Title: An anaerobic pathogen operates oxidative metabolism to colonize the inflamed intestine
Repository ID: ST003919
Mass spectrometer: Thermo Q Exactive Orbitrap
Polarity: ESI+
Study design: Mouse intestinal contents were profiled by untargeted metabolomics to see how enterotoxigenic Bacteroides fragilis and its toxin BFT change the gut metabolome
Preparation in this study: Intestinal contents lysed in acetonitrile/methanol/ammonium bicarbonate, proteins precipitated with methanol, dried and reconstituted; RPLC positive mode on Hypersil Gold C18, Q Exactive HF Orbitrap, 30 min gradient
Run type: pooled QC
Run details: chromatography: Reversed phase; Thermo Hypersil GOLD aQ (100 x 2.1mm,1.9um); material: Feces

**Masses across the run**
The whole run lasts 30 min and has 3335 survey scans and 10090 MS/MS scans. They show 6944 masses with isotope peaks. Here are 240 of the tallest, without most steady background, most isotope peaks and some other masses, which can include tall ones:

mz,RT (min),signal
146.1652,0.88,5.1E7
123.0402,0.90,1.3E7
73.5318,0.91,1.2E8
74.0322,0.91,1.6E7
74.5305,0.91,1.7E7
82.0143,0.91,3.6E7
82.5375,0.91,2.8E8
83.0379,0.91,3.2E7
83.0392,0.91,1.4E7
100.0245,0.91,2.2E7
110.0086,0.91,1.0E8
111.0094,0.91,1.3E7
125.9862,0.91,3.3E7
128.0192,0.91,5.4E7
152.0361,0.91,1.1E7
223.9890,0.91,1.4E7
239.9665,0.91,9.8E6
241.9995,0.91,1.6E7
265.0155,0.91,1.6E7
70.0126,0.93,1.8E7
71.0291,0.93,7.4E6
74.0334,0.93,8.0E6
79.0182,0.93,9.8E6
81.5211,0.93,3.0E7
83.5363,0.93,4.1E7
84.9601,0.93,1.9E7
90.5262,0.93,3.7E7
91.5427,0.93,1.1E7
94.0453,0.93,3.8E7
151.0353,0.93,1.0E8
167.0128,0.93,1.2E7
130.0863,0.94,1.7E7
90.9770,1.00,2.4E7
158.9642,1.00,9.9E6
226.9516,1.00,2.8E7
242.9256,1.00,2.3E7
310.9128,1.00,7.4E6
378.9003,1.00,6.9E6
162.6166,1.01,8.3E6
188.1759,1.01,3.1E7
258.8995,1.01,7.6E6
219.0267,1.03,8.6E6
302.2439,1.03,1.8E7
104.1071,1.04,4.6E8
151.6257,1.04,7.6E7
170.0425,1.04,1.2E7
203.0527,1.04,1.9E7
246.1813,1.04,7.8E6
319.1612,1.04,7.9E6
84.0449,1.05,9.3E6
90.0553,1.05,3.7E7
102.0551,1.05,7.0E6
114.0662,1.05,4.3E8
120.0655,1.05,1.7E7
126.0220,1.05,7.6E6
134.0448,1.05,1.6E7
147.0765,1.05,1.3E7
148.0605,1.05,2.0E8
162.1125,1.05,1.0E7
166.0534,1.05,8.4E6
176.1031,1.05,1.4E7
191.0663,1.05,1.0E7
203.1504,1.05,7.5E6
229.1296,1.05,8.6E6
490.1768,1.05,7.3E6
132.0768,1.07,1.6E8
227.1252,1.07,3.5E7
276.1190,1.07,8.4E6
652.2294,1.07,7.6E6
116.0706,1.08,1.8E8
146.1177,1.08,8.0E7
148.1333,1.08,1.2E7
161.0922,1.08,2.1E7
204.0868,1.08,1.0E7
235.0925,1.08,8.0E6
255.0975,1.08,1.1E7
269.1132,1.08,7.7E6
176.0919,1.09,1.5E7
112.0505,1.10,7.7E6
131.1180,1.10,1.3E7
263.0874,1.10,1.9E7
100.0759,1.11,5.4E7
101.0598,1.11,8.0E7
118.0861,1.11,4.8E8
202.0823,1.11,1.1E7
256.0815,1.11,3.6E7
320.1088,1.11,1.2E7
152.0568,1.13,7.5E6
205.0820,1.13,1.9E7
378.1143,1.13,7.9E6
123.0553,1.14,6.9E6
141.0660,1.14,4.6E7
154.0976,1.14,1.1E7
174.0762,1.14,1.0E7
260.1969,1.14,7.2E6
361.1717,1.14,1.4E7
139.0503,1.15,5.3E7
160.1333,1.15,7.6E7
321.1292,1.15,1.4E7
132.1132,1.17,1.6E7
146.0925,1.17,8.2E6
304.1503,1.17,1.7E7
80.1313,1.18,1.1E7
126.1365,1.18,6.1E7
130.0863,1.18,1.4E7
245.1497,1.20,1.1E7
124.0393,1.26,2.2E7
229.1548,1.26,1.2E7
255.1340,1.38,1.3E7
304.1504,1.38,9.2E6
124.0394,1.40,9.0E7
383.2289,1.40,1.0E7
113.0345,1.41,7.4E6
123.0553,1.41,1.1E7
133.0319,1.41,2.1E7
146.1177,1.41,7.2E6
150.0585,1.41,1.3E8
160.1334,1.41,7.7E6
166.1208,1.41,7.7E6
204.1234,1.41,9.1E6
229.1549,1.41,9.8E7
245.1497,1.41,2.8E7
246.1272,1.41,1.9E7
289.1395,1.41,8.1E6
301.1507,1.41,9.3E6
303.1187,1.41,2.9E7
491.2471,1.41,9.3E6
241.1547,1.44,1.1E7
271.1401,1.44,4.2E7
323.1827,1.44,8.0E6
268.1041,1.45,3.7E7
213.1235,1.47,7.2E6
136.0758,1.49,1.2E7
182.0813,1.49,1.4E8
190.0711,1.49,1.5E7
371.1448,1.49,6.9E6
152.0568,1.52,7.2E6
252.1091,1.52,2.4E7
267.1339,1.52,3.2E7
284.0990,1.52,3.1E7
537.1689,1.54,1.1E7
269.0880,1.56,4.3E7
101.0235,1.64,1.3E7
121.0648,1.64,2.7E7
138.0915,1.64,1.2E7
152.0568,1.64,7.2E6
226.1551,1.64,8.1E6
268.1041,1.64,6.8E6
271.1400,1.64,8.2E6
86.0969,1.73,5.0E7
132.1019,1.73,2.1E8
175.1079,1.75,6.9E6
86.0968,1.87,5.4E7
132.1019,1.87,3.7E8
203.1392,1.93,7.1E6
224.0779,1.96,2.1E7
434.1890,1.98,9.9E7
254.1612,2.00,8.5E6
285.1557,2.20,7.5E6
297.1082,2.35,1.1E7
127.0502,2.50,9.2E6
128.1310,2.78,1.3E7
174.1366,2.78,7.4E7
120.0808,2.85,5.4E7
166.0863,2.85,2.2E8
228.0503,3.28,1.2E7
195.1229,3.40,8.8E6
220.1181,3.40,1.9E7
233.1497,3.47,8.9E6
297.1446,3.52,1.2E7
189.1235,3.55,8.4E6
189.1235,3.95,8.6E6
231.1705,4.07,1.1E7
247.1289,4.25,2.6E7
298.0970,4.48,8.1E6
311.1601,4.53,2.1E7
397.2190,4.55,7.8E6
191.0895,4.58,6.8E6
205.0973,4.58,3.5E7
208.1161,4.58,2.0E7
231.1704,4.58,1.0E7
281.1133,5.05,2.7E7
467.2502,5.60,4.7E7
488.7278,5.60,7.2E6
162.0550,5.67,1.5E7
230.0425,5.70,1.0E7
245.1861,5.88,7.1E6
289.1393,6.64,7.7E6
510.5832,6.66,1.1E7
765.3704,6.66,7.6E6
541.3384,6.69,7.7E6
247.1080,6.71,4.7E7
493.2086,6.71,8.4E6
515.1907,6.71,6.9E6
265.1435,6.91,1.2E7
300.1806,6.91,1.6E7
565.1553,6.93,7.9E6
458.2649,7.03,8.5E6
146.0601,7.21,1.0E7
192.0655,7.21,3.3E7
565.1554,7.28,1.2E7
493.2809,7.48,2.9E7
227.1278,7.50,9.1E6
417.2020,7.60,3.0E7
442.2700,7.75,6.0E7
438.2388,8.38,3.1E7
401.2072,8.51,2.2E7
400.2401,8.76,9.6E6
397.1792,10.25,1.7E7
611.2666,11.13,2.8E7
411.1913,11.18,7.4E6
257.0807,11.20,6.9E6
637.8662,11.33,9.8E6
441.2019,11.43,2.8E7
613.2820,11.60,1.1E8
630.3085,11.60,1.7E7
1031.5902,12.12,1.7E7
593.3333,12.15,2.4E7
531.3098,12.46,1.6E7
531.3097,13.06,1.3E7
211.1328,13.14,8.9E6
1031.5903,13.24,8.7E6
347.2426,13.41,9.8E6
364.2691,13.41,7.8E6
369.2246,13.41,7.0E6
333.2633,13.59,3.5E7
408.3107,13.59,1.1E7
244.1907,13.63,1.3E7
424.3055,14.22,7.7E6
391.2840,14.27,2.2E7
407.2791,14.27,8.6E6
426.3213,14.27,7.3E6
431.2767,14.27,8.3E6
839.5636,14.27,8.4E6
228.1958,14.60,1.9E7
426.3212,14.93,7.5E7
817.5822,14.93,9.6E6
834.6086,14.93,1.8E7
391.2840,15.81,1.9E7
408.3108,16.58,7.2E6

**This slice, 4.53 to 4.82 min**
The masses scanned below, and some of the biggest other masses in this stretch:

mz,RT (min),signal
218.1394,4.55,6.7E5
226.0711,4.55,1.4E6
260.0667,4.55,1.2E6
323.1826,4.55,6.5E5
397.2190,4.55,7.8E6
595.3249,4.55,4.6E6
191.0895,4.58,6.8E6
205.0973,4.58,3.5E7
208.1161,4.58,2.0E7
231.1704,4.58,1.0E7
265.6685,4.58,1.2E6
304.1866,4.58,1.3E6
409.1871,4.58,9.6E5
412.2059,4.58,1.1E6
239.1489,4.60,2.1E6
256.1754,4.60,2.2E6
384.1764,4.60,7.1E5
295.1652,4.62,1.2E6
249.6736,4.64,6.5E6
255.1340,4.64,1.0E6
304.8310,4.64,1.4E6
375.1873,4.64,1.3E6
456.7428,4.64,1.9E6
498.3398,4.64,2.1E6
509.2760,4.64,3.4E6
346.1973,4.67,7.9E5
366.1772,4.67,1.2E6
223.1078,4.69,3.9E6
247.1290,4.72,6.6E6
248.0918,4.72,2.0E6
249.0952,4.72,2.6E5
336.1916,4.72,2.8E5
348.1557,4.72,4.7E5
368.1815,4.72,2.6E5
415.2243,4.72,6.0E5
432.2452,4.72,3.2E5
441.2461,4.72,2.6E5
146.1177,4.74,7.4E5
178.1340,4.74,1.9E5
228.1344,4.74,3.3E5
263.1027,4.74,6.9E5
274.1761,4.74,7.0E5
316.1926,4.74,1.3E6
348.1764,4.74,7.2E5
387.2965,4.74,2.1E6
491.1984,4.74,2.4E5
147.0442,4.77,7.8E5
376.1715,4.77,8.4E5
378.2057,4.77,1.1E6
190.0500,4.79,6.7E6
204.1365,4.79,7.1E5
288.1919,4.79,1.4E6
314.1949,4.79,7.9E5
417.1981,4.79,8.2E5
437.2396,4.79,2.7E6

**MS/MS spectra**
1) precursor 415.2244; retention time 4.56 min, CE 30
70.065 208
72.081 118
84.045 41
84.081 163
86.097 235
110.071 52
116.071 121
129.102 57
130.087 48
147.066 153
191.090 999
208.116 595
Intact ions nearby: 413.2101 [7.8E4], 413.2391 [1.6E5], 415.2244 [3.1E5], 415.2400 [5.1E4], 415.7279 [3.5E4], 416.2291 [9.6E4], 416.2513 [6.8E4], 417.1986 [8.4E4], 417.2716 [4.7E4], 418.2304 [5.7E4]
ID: Possibly a dimer of the ion at 208.116. Small ions: 147.066 C7H7N4+, 129.102 C6H13N2O+, 116.071 C5H10NO2+, 110.071 C5H8N3+, 86.097 C5H12N+, 84.081 C5H10N+, 72.081 C4H10N+, 70.065 C4H8N+. No formula scored well. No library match.

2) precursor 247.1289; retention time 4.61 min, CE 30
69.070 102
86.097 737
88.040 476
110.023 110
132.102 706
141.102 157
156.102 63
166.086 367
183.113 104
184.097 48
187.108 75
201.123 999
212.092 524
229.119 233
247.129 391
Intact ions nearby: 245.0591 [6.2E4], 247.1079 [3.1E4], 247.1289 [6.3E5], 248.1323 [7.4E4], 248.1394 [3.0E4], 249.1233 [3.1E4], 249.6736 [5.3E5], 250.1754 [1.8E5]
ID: The ion is C10H19N2O5+.
Assigned peaks: 69.070 C5H9+ | 86.097 C5H12N+ | 88.040 C3H6NO2+ | 110.023 C5H4NO2+ | 132.102 C6H14NO2+ | 141.102 C7H13N2O+ | 156.102 C8H14NO2+ (loss of C2H5NO3) | 166.086 C9H12NO2+ | 183.113 C9H15N2O2+ (loss of CH2O2 + H2O) | 184.097 C9H14NO3+ (loss of CH5NO2) | 187.108 C8H15N2O3+ (loss of C2H4O2) | 201.123 C9H17N2O3+ (loss of CH2O2) | 212.092 C10H14NO4+ (loss of H2O + NH3) | 229.119 C10H17N2O4+ (loss of H2O) | 247.129 C10H19N2O5+ precursor

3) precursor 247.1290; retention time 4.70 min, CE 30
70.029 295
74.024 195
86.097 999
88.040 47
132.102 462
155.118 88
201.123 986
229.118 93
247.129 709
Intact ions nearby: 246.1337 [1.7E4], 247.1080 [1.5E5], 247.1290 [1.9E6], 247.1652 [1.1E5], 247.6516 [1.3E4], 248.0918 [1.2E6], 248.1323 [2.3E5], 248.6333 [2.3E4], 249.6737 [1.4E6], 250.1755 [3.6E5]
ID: The ion is C10H19N2O5+.
Assigned peaks: 70.029 C3H4NO+ | 74.024 C2H4NO2+ | 86.097 C5H12N+ | 88.040 C3H6NO2+ | 132.102 C6H14NO2+ | 155.118 C8H15N2O+ (loss of C2H4O4) | 201.123 C9H17N2O3+ (loss of CH2O2) | 229.118 C10H17N2O4+ (loss of H2O) | 247.129 C10H19N2O5+ precursor

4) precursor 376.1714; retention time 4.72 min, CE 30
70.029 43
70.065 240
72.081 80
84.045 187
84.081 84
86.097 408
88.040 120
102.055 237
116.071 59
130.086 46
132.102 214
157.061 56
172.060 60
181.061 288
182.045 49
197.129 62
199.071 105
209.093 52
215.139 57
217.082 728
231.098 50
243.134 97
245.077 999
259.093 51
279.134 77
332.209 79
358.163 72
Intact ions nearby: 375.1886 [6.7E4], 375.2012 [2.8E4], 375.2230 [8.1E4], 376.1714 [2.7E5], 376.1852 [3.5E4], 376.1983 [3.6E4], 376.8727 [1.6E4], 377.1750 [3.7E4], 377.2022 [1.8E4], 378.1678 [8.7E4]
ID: C15H26N3O8+; most likely C15H25N3O8 as [M+H]+. No structure assigned.
Chance of each structure for C15H25N3O8 [M+H]+: Asp-Glu-Leu, CC(C)CC(NC(=O)C(CCC(=O)O)NC(=O)C(N)CC(=O)O)C(=O)O, p=0.10 | Asp-Glu-Ile, CCC(C)C(NC(=O)C(CCC(=O)O)NC(=O)C(N)CC(=O)O)C(=O)O, p=0.07 | Glu-Asp-Ile, CCC(C)C(NC(=O)C(CC(=O)O)NC(=O)C(N)CCC(=O)O)C(=O)O, p=0.04 | none of these, p=0.79
Assigned peaks: 70.029 C3H4NO+ | 70.065 C4H8N+ | 72.081 C4H10N+ | 84.045 C4H6NO+ | 84.081 C5H10N+ | 86.097 C5H12N+ | 88.040 C3H6NO2+ | 102.055 C4H8NO2+ | 116.071 C5H10NO2+ | 130.086 C6H12NO2+ | 132.102 C6H14NO2+ | 157.061 C6H9N2O3+ | 172.060 C7H10NO4+ | 181.061 C8H9N2O3+ | 182.045 C8H8NO4+ | 197.129 C10H17N2O2+ | 199.071 C8H11N2O4+ | 209.093 C10H13N2O3+ | 215.139 C10H19N2O3+ | 217.082 C8H13N2O5+ | 231.098 C9H15N2O5+ | 243.134 C11H19N2O4+ | 245.077 C9H13N2O6+ | 259.093 C10H15N2O6+ | 279.134 C14H19N2O4+

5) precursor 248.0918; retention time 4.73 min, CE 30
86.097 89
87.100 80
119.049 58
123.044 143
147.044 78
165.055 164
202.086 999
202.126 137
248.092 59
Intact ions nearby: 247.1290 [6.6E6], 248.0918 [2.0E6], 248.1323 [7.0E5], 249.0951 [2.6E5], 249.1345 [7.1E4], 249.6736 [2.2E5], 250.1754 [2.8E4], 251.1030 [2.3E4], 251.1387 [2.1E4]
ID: The ion is C13H14NO4+. Possibly formed in the source.
Assigned peaks: 119.049 C8H7O+ | 123.044 C7H7O2+ | 147.044 C9H7O2+ | 165.055 C9H9O3+ (loss of C4H5NO) | 202.086 C12H12NO2+ (loss of CH2O2) | 248.092 C13H14NO4+ precursor

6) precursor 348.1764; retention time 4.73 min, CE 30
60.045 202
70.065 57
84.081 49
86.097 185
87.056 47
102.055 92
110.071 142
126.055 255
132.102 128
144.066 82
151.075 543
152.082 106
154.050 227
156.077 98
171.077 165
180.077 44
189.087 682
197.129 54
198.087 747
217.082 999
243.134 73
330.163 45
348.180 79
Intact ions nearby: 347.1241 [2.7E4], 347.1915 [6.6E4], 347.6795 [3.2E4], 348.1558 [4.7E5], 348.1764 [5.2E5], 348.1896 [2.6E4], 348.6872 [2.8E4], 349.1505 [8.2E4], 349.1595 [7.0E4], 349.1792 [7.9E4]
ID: C14H26N3O7+; most likely C14H25N3O7 as [M+H]+. No structure assigned. The spectrum may be mixed.
Chance of each structure for C14H25N3O7 [M+H]+: Ser-Glu-Leu, CC(C)CC(NC(=O)C(CCC(=O)O)NC(=O)C(N)CO)C(=O)O, p=0.24 | Ser-Glu-Ile, CCC(C)C(NC(=O)C(CCC(=O)O)NC(=O)C(N)CO)C(=O)O, p=0.07 | none of these, p=0.69
Assigned peaks: 60.045 C2H6NO+ | 70.065 C4H8N+ | 84.081 C5H10N+ | 86.097 C5H12N+ | 87.056 C3H7N2O+ | 102.055 C4H8NO2+ | 110.071 C5H8N3+ | 126.055 C6H8NO2+ | 132.102 C6H14NO2+ | 144.066 C6H10NO3+ | 151.075 C9H11O2+ | 152.082 C7H10N3O+ | 154.050 C7H8NO3+ | 156.077 C6H10N3O2+ | 171.077 C7H11N2O3+ | 180.077 C8H10N3O2+ | 189.087 C7H13N2O4+ | 197.129 C10H17N2O2+ | 198.087 C8H12N3O3+ | 217.082 C8H13N2O5+ | 243.134 C11H19N2O4+ | 348.180 C14H26N3O7+ precursor

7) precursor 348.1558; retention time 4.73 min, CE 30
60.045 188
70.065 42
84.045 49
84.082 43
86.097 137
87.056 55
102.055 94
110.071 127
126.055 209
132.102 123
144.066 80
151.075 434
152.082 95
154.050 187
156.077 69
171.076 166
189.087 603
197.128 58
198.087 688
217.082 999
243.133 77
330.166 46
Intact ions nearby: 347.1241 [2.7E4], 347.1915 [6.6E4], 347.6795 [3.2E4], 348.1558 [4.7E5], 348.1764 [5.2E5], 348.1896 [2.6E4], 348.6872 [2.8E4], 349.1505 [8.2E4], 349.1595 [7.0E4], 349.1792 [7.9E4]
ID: C17H22N3O5+; most likely C17H21N3O5 as [M+H]+. No structure assigned. The spectrum may be mixed.
Assigned peaks: 60.045 C2H6NO+ | 70.065 C4H8N+ | 84.045 C4H6NO+ | 84.082 C5H10N+ | 86.097 C5H12N+ | 87.056 C3H7N2O+ | 102.055 C4H8NO2+ | 110.071 C5H8N3+ | 126.055 C6H8NO2+ | 132.102 C6H14NO2+ | 144.066 C6H10NO3+ | 151.075 C9H11O2+ | 152.082 C7H10N3O+ | 154.050 C7H8NO3+ | 156.077 C6H10N3O2+ | 171.076 C7H11N2O3+ | 189.087 C7H13N2O4+ | 197.128 C10H17N2O2+ | 198.087 C8H12N3O3+ | 217.082 C8H13N2O5+ | 243.133 C11H19N2O4+

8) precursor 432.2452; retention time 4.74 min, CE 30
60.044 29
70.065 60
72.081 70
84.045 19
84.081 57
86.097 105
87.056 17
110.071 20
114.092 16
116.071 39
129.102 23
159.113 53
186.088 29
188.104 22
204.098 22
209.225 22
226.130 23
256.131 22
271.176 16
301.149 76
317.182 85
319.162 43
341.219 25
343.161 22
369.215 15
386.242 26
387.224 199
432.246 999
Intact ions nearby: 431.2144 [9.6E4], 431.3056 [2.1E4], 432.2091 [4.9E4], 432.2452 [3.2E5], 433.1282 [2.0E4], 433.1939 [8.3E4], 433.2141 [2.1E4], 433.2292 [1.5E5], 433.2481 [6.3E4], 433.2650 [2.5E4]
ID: Tentative composition C18H34N5O7+.
Assigned peaks: 60.044 C2H6NO+ | 70.065 C4H8N+ | 72.081 C4H10N+ | 84.045 C4H6NO+ | 84.081 C5H10N+ | 86.097 C5H12N+ | 87.056 C3H7N2O+ | 110.071 C5H8N3+ | 114.092 C6H12NO+ | 116.071 C5H10NO2+ | 129.102 C6H13N2O+ | 159.113 C7H15N2O2+ | 186.088 C7H12N3O3+ | 204.098 C7H14N3O4+ | 226.130 C9H16N5O2+ | 256.131 C13H20O5+• | 271.176 C12H23N4O3+ | 317.182 C13H25N4O5+ | 319.162 C12H23N4O6+ | 341.219 C16H29N4O4+ (loss of C2H5NO3) | 343.161 C14H23N4O6+ (loss of C4H11NO) | 369.215 C17H29N4O5+ (loss of CH5NO2) | 387.224 C17H31N4O6+ (loss of CH3NO) | 432.246 C18H34N5O7+ precursor

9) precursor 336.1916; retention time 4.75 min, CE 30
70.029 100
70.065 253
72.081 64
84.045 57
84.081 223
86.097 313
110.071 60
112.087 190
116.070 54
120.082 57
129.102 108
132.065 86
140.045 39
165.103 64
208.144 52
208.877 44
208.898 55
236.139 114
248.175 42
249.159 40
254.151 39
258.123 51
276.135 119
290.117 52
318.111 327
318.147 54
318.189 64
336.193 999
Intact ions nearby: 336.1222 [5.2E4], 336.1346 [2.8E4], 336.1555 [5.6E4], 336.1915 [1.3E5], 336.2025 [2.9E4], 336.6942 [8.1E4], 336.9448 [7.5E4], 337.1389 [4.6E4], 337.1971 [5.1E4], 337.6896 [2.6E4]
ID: Tentative composition C17H26N3O4+. The spectrum may be mixed.
Assigned peaks: 70.029 C3H4NO+ | 70.065 C4H8N+ | 72.081 C4H10N+ | 84.045 C4H6NO+ | 84.081 C5H10N+ | 86.097 C5H12N+ | 110.071 C5H8N3+ | 112.087 C5H10N3+ | 116.070 C5H10NO2+ | 120.082 C8H10N+ | 129.102 C6H13N2O+ | 132.065 C5H10NO3+ | 140.045 C5H6N3O2+ | 165.103 C9H13N2O+ | 208.144 C11H18N3O+ | 236.139 C12H18N3O2+ | 248.175 C14H22N3O+ (loss of C3H4O3) | 249.159 C14H21N2O2+ (loss of C3H5NO2) | 254.151 C14H22O4+• | 276.135 C14H18N3O3+ (loss of C3H8O) | 336.193 C17H26N3O4+ precursor

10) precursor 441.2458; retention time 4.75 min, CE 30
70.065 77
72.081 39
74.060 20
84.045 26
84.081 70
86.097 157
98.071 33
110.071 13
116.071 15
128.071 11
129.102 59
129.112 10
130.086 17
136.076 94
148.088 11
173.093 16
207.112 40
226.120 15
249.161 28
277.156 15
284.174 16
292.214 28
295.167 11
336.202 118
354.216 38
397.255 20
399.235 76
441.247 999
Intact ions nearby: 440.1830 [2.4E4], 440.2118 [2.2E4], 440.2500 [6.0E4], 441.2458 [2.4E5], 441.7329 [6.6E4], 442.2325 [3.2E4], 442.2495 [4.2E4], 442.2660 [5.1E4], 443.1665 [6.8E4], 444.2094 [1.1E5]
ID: Precursor loses C2H2O to 399.235. Small ions: 173.093 C7H13N2O3+, 136.076 C8H10NO+, 130.086 C6H12NO2+, 129.102 C6H13N2O+, 128.071 C6H10NO2+, 116.071 C5H10NO2+, 110.071 C5H8N3+, 98.071 C4H8N3+, 86.097 C5H12N+, 84.081 C5H10N+, 84.045 C4H6NO+, 74.060 C3H8NO+, 72.081 C4H10N+, 70.065 C4H8N+. Ranked ion formulas (unconfirmed): C19H33N6O6+ 0.39. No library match.

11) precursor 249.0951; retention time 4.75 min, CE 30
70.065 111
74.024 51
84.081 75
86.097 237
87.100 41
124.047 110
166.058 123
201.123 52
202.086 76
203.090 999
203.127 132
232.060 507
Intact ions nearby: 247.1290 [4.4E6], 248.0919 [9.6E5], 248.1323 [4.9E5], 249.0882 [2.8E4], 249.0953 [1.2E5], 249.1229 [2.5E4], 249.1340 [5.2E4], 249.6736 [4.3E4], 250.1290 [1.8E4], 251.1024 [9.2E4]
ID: The ion is C13H14NO4+. What was isolated is the M+1 isotope of that ion. The spectrum may be mixed.

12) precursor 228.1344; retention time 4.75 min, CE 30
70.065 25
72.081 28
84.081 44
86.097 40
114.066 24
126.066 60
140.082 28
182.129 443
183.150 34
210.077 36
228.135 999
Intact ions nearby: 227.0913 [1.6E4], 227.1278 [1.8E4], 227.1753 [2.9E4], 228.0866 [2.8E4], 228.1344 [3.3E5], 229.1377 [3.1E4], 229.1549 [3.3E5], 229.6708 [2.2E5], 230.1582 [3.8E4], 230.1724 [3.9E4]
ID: C10H18N3O3+; most likely C10H17N3O3 as [M+H]+. No structure assigned. Class: Carboxylic acids and derivatives.
Assigned peaks: 70.065 C4H8N+ | 72.081 C4H10N+ | 84.081 C5H10N+ | 86.097 C5H12N+ | 114.066 C4H8N3O+ | 126.066 C5H8N3O+ | 140.082 C6H10N3O+ (loss of C4H8O2) | 182.129 C9H16N3O+ (loss of CH2O2) | 228.135 C10H18N3O3+ precursor

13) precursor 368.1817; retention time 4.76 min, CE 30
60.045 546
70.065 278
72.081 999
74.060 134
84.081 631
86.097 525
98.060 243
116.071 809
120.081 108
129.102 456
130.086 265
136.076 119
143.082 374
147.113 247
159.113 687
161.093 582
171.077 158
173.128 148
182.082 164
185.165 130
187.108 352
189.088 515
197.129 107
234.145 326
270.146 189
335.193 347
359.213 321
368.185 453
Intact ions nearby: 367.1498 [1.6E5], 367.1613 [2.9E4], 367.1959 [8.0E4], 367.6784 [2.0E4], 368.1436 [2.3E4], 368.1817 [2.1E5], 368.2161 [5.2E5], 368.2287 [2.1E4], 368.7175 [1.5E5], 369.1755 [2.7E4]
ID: [M+H]+ of C17H25N3O6; a weak lead is Ser-Val-Tyr, CC(C)C(NC(=O)C(N)CO)C(=O)NC(Cc1ccc(O)cc1)C(=O)O or something close to it. The spectrum may be mixed.
Chance of each structure for C17H25N3O6 [M+H]+: Ser-Val-Tyr, CC(C)C(NC(=O)C(N)CO)C(=O)NC(Cc1ccc(O)cc1)C(=O)O, p=0.28 | none of these, p=0.72
Assigned peaks: 60.045 C2H6NO+ | 70.065 C4H8N+ | 72.081 C4H10N+ | 74.060 C3H8NO+ | 84.081 C5H10N+ | 86.097 C5H12N+ | 98.060 C5H8NO+ | 116.071 C5H10NO2+ | 120.081 C8H10N+ | 129.102 C6H13N2O+ | 130.086 C6H12NO2+ | 136.076 C8H10NO+ | 143.082 C6H11N2O2+ | 147.113 C6H15N2O2+ | 159.113 C7H15N2O2+ | 161.093 C6H13N2O3+ | 171.077 C7H11N2O3+ | 173.128 C8H17N2O2+ | 182.082 C9H12NO3+ | 185.165 C10H21N2O+ | 187.108 C8H15N2O3+ | 189.088 C7H13N2O4+ | 197.129 C10H17N2O2+ | 234.145 C9H20N3O4+ | 270.146 C12H20N3O4+ (loss of C5H6O2) | 368.185 C17H26N3O6+ precursor

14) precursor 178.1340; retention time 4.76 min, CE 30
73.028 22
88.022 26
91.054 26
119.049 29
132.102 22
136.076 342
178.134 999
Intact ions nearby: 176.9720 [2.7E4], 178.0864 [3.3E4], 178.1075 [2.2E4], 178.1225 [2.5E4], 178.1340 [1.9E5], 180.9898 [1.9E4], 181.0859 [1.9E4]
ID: Tentative composition C10H16N3+. The call may need more than this one scan.

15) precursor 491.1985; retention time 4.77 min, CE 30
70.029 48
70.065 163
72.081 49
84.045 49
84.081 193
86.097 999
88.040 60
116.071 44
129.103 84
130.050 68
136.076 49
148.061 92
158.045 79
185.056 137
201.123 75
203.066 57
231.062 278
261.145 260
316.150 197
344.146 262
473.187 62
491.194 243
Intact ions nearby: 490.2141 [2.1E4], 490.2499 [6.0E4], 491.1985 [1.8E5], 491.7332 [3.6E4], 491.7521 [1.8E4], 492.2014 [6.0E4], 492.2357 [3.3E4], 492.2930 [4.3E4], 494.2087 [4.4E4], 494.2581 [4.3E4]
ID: C19H31N4O11+; most likely C19H30N4O11 as [M+H]+. No structure assigned.
Chance of each structure for C19H30N4O11 [M+H]+: CC(C)CC(NC(=O)C(CC(=O)O)NC(=O)C(N)CC(=O)O)C(=O)NC(CCC(=O)O)C(=O)O (in silico), p=0.07 | Asp-Leu-Glu-Asp, CC(C)CC(NC(=O)C(N)CC(=O)O)C(=O)NC(CCC(=O)O)C(=O)NC(CC(=O)O)C(=O)O, p=0.03 | none of these, p=0.90
Assigned peaks: 70.029 C3H4NO+ | 70.065 C4H8N+ | 72.081 C4H10N+ | 84.045 C4H6NO+ | 84.081 C5H10N+ | 86.097 C5H12N+ | 88.040 C3H6NO2+ | 116.071 C5H10NO2+ | 129.103 C6H13N2O+ | 130.050 C5H8NO3+ | 136.076 C8H10NO+ | 148.061 C5H10NO4+ | 158.045 C6H8NO4+ | 185.056 C7H9N2O4+ | 201.123 C9H17N2O3+ | 203.066 C7H11N2O5+ | 231.062 C8H11N2O6+ | 261.145 C11H21N2O5+ | 316.150 C13H22N3O6+ | 344.146 C14H22N3O7+ | 473.187 C19H29N4O10+ (loss of H2O) | 491.194 C19H31N4O11+ precursor

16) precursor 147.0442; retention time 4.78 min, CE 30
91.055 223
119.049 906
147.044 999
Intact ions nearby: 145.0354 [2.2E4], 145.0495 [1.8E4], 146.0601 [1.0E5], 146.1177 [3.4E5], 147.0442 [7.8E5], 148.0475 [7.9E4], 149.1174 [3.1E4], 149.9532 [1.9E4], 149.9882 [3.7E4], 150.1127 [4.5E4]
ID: The ion is C9H7O2+.
Assigned peaks: 91.055 C7H7+ (loss of C2O2) | 119.049 C8H7O+ (loss of CO) | 147.044 C9H7O2+ precursor

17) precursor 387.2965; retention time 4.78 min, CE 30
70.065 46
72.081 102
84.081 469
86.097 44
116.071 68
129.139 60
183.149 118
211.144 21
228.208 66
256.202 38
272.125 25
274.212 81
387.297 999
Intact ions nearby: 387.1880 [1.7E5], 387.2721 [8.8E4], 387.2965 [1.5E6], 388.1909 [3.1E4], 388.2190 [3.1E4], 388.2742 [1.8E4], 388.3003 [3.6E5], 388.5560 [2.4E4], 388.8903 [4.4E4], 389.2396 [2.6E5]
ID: C19H39N4O4+; most likely C19H38N4O4 as [M+H]+. No structure assigned. Class: Carboxylic acids and derivatives.
Assigned peaks: 70.065 C4H8N+ | 72.081 C4H10N+ | 84.081 C5H10N+ | 86.097 C5H12N+ | 116.071 C5H10NO2+ | 129.139 C7H17N2+ | 183.149 C10H19N2O+ | 211.144 C11H19N2O2+ | 228.208 C12H26N3O+ | 256.202 C13H26N3O2+ | 274.212 C13H28N3O3+ | 387.297 C19H39N4O4+ precursor

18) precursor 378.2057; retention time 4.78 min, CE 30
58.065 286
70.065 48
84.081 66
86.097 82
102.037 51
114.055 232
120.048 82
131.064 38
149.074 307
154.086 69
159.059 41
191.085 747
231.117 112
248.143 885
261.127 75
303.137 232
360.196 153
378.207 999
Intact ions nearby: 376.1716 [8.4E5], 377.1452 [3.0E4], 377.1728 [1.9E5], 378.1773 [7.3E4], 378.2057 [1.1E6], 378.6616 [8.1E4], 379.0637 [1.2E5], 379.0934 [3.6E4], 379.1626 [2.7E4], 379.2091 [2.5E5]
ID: C16H32N3O5S+; most likely C16H31N3O5S as [M+H]+. No structure assigned.
Assigned peaks: 58.065 C3H8N+ | 70.065 C4H8N+ | 84.081 C5H10N+ | 86.097 C5H12N+ | 102.037 C4H8NS+ | 114.055 C5H8NO2+ | 120.048 C4H10NOS+ | 131.064 C5H11N2S+ | 149.074 C5H13N2OS+ | 154.086 C8H12NO2+ | 159.059 C6H11N2OS+ | 231.117 C10H19N2O2S+ | 248.143 C10H22N3O2S+ | 261.127 C11H21N2O3S+ | 303.137 C13H23N2O4S+ (loss of C3H9NO) | 360.196 C16H30N3O4S+ (loss of H2O) | 378.207 C16H32N3O5S+ precursor

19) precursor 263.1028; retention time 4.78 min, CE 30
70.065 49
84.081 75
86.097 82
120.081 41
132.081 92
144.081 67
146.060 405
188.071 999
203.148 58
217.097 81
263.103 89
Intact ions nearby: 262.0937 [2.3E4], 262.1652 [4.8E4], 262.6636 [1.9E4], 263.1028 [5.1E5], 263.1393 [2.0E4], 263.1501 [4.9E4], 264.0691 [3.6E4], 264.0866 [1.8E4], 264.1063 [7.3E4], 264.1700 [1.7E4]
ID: The ion is C13H15N2O4+.
Assigned peaks: 70.065 C4H8N+ | 84.081 C5H10N+ | 120.081 C8H10N+ | 132.081 C9H10N+ | 144.081 C10H10N+ | 146.060 C9H8NO+ | 188.071 C11H10NO2+ (loss of C2H5NO2) | 217.097 C12H13N2O2+ (loss of CH2O2) | 263.103 C13H15N2O4+ precursor

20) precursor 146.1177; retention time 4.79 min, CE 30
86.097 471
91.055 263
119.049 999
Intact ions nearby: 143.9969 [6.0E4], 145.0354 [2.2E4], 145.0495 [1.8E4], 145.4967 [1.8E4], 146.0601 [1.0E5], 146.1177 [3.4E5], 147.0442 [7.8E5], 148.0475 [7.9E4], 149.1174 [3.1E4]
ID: The ion is C7H16NO2+.

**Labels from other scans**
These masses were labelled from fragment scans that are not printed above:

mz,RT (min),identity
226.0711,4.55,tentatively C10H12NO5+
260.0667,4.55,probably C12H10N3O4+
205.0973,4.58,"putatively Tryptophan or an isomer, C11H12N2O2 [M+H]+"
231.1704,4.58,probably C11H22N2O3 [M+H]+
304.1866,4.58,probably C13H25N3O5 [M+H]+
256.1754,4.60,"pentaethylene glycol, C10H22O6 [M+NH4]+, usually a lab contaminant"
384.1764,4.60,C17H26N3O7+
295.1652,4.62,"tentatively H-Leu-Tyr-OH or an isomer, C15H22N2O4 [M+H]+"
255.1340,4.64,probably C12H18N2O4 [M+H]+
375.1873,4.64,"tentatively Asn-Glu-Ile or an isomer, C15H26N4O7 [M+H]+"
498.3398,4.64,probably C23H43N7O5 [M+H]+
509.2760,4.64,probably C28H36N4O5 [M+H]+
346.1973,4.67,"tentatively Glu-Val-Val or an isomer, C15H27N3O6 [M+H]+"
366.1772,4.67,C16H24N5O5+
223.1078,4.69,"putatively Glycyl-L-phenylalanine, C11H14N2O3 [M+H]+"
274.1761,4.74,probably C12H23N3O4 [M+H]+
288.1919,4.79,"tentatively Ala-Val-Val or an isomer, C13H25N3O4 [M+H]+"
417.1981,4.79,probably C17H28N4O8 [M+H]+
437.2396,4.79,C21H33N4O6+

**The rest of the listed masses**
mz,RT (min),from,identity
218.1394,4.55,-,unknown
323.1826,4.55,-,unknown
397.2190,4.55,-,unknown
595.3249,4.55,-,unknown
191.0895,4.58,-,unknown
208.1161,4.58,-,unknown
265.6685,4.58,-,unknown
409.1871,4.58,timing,probably [2M+H]+ of the molecule that gives 205.0973 (putatively Tryptophan or an isomer)
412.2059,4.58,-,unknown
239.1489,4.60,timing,"probably [M+H]+ of the molecule that gives 256.1754 (pentaethylene glycol), usually a lab contaminant"
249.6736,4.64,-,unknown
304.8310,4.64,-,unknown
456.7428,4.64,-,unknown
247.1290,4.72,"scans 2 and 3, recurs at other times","C10H19N2O5+ (perhaps background, or a peak's tail)"
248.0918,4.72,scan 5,C13H14NO4+
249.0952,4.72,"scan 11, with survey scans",probably an isotope peak of 248.0918
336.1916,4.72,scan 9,tentatively C17H26N3O4+ (the spectrum may be mixed)
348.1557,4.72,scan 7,probably C17H21N3O5 [M+H]+ (the spectrum may be mixed)
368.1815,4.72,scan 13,"tentatively Ser-Val-Tyr or an isomer, C17H25N3O6 [M+H]+ (the spectrum may be mixed)"
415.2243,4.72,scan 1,unknown
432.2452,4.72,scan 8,tentatively C18H34N5O7+
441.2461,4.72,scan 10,unknown
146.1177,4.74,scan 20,probably C7H16NO2+
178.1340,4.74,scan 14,tentatively C10H16N3+
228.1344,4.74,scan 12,probably C10H17N3O3 [M+H]+
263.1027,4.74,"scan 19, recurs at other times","C13H15N2O4+ (perhaps background, or a peak's tail)"
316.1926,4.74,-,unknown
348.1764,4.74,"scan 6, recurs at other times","probably C14H25N3O7 [M+H]+ (the spectrum may be mixed) (perhaps background, or a peak's tail)"
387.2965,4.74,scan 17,probably C19H38N4O4 [M+H]+
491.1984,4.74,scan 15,probably C19H30N4O11 [M+H]+
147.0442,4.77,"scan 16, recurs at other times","C9H7O2+ (perhaps background, or a peak's tail)"
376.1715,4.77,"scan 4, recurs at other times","probably C15H25N3O8 [M+H]+ (perhaps background, or a peak's tail)"
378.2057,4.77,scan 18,probably C16H31N3O5S [M+H]+
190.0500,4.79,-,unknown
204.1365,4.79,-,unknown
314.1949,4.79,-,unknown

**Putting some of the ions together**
- At 4.58 min, 2 masses probably come from one molecule, putatively Tryptophan or an isomer (C11H12N2O2): 205.0973 [M+H]+ and 409.1871 [2M+H]+.
- At 4.60 min, 2 masses probably come from one molecule, pentaethylene glycol (C10H22O6), usually a lab contaminant: 256.1754 [M+NH4]+ and 239.1489 [M+H]+.